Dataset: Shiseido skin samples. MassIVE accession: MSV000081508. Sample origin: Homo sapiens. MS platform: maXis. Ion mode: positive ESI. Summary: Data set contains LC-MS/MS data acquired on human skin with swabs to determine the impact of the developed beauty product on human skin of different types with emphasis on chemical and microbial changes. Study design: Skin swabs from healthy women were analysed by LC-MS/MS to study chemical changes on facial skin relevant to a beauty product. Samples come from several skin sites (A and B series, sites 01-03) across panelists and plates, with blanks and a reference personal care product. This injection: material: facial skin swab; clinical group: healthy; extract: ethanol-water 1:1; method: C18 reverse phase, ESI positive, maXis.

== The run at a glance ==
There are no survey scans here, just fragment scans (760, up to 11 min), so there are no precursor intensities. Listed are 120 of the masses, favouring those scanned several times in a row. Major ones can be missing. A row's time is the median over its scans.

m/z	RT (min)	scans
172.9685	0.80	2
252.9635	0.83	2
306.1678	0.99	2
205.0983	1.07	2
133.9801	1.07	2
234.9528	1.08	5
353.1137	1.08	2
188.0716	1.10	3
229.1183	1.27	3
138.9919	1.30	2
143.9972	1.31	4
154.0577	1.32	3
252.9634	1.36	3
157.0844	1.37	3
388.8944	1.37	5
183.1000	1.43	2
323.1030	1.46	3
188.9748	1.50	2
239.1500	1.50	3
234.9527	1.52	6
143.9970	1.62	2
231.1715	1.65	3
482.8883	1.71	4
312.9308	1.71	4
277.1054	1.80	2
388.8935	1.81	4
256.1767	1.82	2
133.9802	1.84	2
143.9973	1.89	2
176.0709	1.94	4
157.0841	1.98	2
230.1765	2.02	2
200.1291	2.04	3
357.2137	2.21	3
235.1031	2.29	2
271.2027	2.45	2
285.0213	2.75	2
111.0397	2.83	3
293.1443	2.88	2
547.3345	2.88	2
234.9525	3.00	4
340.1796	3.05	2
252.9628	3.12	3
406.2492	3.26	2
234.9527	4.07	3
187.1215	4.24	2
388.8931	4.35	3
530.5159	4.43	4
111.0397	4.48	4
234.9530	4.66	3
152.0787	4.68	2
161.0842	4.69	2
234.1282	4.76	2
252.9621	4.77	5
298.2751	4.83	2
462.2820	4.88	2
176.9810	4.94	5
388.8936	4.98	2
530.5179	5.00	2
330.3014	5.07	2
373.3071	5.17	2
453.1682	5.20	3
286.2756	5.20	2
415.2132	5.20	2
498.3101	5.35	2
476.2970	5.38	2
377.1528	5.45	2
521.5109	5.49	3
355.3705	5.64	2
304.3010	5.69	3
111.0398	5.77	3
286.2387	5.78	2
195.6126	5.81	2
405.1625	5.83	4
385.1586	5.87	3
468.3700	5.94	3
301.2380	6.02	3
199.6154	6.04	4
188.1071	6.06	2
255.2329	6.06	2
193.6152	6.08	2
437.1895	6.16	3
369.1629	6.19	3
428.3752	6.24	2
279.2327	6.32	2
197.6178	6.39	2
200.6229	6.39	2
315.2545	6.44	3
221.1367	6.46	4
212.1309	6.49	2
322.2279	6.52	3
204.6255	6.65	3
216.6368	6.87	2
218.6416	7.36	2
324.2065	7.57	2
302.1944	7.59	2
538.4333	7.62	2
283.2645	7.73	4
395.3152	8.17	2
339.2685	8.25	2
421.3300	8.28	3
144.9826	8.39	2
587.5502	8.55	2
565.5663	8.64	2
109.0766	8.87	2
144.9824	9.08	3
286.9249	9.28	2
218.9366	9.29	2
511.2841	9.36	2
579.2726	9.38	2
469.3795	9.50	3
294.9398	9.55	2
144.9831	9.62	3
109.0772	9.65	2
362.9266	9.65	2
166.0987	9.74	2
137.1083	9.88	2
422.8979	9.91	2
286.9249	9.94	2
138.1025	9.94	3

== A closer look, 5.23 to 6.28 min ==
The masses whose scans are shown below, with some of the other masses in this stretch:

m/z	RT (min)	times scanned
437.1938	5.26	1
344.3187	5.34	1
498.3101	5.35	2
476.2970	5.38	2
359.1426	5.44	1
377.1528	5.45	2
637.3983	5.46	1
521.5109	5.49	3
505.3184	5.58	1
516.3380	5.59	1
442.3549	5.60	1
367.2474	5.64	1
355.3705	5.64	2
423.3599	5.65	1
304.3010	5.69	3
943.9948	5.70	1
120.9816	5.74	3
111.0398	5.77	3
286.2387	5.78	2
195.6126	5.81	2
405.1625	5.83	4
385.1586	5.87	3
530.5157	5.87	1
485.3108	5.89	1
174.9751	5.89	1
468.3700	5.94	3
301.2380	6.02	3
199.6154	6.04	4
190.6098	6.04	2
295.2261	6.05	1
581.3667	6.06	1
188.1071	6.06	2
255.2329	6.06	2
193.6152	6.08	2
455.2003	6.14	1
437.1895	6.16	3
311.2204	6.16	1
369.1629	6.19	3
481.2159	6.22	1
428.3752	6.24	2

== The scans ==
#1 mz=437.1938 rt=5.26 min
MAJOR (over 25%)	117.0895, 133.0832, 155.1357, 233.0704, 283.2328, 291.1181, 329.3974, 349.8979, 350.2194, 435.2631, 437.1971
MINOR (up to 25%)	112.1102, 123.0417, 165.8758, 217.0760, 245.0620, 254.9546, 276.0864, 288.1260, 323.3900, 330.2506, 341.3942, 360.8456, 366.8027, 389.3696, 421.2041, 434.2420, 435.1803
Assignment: Tentative composition C24H30NaO6+. Another ion of the same compound would help confirm this. Some main peaks are unassigned, so the spectrum may be mixed.

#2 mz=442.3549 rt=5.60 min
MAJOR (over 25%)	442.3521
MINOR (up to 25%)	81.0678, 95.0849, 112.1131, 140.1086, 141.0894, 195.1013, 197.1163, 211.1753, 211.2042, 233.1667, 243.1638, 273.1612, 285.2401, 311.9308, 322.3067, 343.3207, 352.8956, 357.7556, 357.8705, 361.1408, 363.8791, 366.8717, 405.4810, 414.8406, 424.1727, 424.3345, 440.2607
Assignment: By mass alone: 112.1131 C7H14N+. No confident formula. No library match.

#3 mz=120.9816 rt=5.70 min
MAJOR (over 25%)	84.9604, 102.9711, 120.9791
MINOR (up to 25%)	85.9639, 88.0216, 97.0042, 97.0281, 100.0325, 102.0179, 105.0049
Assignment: Probably not a sample metabolite as such: calcium adduct ion, CaCH5O4+. This scan alone may not settle the call. (p = 0.80)

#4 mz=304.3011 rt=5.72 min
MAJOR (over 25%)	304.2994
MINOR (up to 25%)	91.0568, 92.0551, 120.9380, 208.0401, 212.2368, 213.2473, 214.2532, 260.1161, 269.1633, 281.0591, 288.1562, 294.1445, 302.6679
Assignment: The ion is C21H38N+. (p = 0.97). Likely class: Benzene and substituted derivatives. This scan alone may not settle the call.
Assigned peaks:
304.2994 C21H38N+ precursor
214.2532 C14H32N+
212.2368 C14H30N+

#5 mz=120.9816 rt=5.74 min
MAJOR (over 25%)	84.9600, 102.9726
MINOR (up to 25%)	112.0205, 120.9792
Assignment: Probably not a sample metabolite as such: calcium adduct ion, CaCH5O4+. This scan alone may not settle the call. (p = 0.80)

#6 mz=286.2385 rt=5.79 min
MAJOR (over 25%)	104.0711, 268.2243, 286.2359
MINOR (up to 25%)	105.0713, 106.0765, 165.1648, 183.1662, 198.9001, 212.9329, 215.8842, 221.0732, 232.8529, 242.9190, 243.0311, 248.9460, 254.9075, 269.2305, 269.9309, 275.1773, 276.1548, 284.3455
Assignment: Ion C16H32NO3+, likely [M+H]+ of C16H31NO3; structure open. This scan alone may not settle the call. (p = 0.71).
Possible structures for C16H31NO3 [M+H]+ (probability):
3-[dodecanoyl(methyl)amino]propanoic acid, CCCCCCCCCCCC(=O)N(C)CCC(=O)O 0.13
3-(dodecanoylamino)-2-methylpropanoic acid, CCCCCCCCCCCC(=O)NCC(C)C(=O)O 0.08
not listed 0.79
Assigned peaks:
286.2359 C16H32NO3+ precursor
268.2243 C16H30NO2+
105.0713 C8H9+
104.0711 C4H10NO2+

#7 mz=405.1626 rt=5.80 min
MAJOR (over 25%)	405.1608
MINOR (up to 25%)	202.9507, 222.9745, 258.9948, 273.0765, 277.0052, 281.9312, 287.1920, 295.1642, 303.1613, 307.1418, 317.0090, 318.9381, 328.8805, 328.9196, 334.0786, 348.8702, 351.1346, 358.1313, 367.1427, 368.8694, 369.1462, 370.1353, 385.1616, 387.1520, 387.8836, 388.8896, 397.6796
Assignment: Losses from the precursor: H2O to 387.1520. No confident formula. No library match.

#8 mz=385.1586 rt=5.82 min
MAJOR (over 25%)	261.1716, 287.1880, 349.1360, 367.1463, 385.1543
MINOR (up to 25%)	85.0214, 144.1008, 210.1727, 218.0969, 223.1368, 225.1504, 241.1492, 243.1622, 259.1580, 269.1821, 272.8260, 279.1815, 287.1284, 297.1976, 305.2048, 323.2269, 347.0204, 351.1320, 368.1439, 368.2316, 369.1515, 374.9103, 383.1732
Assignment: Losses from the precursor: H2O to 367.1463, 2 H2O to 349.1360, SO3 to 305.2048. Formula candidates: C21H25N2O3S+ 0.50. Top candidate: [M+H]+ of C21H24N2O3S. If C21H25N2O3S+: peaks explained: 367.1463 C21H23N2O2S+, 349.1360 C21H21N2OS+, 305.2048 C21H25N2+, 297.1976 C19H25N2O+, 225.1504 C13H21O3+, 218.0969 C16H12N+, 144.1008 C7H14NO2+. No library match.

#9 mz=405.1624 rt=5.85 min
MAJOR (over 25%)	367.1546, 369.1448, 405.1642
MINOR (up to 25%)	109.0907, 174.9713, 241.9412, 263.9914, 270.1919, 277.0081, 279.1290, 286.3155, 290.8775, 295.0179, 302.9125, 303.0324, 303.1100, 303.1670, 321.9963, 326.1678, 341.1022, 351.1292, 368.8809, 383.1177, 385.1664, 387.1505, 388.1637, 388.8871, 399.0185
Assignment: Losses from the precursor: H2O to 387.1505, 3 H2O to 351.1292. Formula candidates: C15H25N4O9+ 0.11. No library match.

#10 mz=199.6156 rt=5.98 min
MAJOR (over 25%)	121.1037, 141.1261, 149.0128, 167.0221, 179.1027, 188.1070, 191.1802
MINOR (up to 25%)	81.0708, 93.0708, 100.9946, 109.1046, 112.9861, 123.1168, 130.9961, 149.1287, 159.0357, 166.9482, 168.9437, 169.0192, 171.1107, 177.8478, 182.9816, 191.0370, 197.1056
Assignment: No confident formula. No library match.

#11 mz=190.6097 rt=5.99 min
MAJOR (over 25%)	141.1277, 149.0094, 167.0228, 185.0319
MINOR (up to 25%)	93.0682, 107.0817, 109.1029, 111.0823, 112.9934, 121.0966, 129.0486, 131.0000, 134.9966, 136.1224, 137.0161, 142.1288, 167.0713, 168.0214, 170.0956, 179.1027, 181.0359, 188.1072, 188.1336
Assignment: No confident formula. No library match.

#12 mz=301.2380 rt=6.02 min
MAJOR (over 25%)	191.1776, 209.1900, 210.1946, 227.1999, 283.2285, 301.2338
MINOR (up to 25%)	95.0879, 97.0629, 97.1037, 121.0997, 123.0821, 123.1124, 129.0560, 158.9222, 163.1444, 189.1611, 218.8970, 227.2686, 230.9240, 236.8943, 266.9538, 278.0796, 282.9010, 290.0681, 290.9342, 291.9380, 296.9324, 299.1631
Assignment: Tentatively the lipid MG 14:1 (C17H32O4, [M+H]+). (p = 0.58).
Assigned peaks:
283.2285 C17H31O3+
227.1999 C14H27O2+
209.1900 C14H25O+
191.1776 C14H23+
129.0560 C6H9O3+
123.0821 C8H11O+
121.0997 C9H13+

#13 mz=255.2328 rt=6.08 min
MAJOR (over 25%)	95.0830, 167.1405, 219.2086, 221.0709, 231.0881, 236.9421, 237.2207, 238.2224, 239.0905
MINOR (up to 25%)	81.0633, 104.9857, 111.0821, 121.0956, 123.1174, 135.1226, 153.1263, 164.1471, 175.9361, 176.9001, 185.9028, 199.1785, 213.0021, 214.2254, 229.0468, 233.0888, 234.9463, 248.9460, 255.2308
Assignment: Ion C16H31O2+, likely [M+H]+ of C16H30O2; structure open. Some main peaks are unassigned, so the spectrum may be mixed.

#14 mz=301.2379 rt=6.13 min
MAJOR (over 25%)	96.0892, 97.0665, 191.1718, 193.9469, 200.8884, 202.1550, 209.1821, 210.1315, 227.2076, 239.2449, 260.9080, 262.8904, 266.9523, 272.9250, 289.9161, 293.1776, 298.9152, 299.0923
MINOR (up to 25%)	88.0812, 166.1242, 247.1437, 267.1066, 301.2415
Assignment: Tentative composition C17H33O4+. This scan alone may not settle the call. Some main peaks are unassigned, so the spectrum may be mixed.

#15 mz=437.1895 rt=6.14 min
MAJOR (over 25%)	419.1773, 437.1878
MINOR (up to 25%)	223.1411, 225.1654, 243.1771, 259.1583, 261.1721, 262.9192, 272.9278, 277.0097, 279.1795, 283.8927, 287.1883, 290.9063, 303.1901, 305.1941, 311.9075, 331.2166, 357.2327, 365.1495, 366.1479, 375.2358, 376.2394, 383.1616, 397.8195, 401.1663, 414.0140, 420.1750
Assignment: Losses from the precursor: H2O to 419.1773, 2 H2O to 401.1663. No confident formula. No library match.

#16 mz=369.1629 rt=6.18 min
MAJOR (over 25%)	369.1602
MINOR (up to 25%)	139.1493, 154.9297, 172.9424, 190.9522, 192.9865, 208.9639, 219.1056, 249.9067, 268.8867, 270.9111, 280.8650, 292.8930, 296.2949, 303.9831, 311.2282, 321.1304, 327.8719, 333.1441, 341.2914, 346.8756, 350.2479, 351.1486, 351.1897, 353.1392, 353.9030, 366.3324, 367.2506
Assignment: Losses from the precursor: 2 H2O to 333.1441. By mass alone: 139.1493 C10H19+. No confident formula. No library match.

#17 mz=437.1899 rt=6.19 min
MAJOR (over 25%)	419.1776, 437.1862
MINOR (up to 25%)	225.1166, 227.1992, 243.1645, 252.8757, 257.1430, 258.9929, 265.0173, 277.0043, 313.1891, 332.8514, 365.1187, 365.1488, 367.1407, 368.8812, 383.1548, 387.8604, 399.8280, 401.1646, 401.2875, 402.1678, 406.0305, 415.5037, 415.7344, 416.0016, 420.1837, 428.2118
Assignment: Losses from the precursor: H2O to 419.1776, 3 H2O to 383.1548. Formula candidates: C16H29N4O10+ 0.09. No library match.

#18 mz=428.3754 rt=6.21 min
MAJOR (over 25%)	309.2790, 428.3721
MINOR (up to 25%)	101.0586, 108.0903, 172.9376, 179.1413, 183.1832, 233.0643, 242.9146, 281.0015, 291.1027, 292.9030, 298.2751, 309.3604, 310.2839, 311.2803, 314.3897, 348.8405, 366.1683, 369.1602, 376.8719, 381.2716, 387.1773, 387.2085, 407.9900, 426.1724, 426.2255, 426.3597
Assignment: Ion C25H50NO4+, likely [M]+ of C25H50NO4; structure open. (p = 0.79).
Possible structures for C25H50NO4 [M]+ (probability):
CCCCCCCCC=CCCCCCCCC(=O)OCC[N+](C)(CCO)CCO 0.38
not listed 0.62
Assigned peaks:
428.3721 C25H50NO4+ precursor
309.2790 C20H37O2+

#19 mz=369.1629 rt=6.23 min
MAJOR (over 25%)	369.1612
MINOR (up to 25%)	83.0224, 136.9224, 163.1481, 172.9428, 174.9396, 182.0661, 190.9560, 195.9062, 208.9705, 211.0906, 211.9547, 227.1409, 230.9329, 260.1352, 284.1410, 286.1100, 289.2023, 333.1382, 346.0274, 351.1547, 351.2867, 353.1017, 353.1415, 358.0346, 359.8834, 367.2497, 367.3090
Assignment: Losses from the precursor: H2O to 351.1547. By mass alone: 83.0224 C3H3N2O+. No confident formula. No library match.

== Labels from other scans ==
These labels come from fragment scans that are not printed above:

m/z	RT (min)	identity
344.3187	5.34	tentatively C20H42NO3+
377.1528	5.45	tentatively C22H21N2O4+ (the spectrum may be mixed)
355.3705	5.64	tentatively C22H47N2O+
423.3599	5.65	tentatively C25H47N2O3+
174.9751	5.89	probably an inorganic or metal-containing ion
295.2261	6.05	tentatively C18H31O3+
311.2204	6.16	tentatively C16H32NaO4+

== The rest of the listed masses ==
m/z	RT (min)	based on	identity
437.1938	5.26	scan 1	tentatively C24H30NaO6+ (the spectrum may be mixed)
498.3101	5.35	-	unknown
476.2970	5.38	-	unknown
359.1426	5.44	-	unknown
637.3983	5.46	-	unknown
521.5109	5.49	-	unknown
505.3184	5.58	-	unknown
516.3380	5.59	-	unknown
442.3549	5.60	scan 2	unknown
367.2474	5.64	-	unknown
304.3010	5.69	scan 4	probably C21H38N+
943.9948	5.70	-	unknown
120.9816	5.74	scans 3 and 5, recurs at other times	probably a calcium adduct ion (perhaps background, or a peak's tail)
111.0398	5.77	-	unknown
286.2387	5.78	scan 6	probably C16H31NO3 [M+H]+
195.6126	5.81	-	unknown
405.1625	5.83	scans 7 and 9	unknown
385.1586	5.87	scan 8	unknown
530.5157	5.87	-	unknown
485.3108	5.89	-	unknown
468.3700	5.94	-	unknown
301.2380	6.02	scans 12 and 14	tentatively MG 14:1, C17H32O4 [M+H]+
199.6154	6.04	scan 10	unknown
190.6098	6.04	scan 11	unknown
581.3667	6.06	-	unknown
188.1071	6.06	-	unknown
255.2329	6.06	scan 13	probably C16H30O2 [M+H]+ (the spectrum may be mixed)
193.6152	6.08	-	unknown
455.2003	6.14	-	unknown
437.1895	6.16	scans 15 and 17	unknown
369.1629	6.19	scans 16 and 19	unknown
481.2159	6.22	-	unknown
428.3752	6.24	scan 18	probably C25H50NO4 [M]+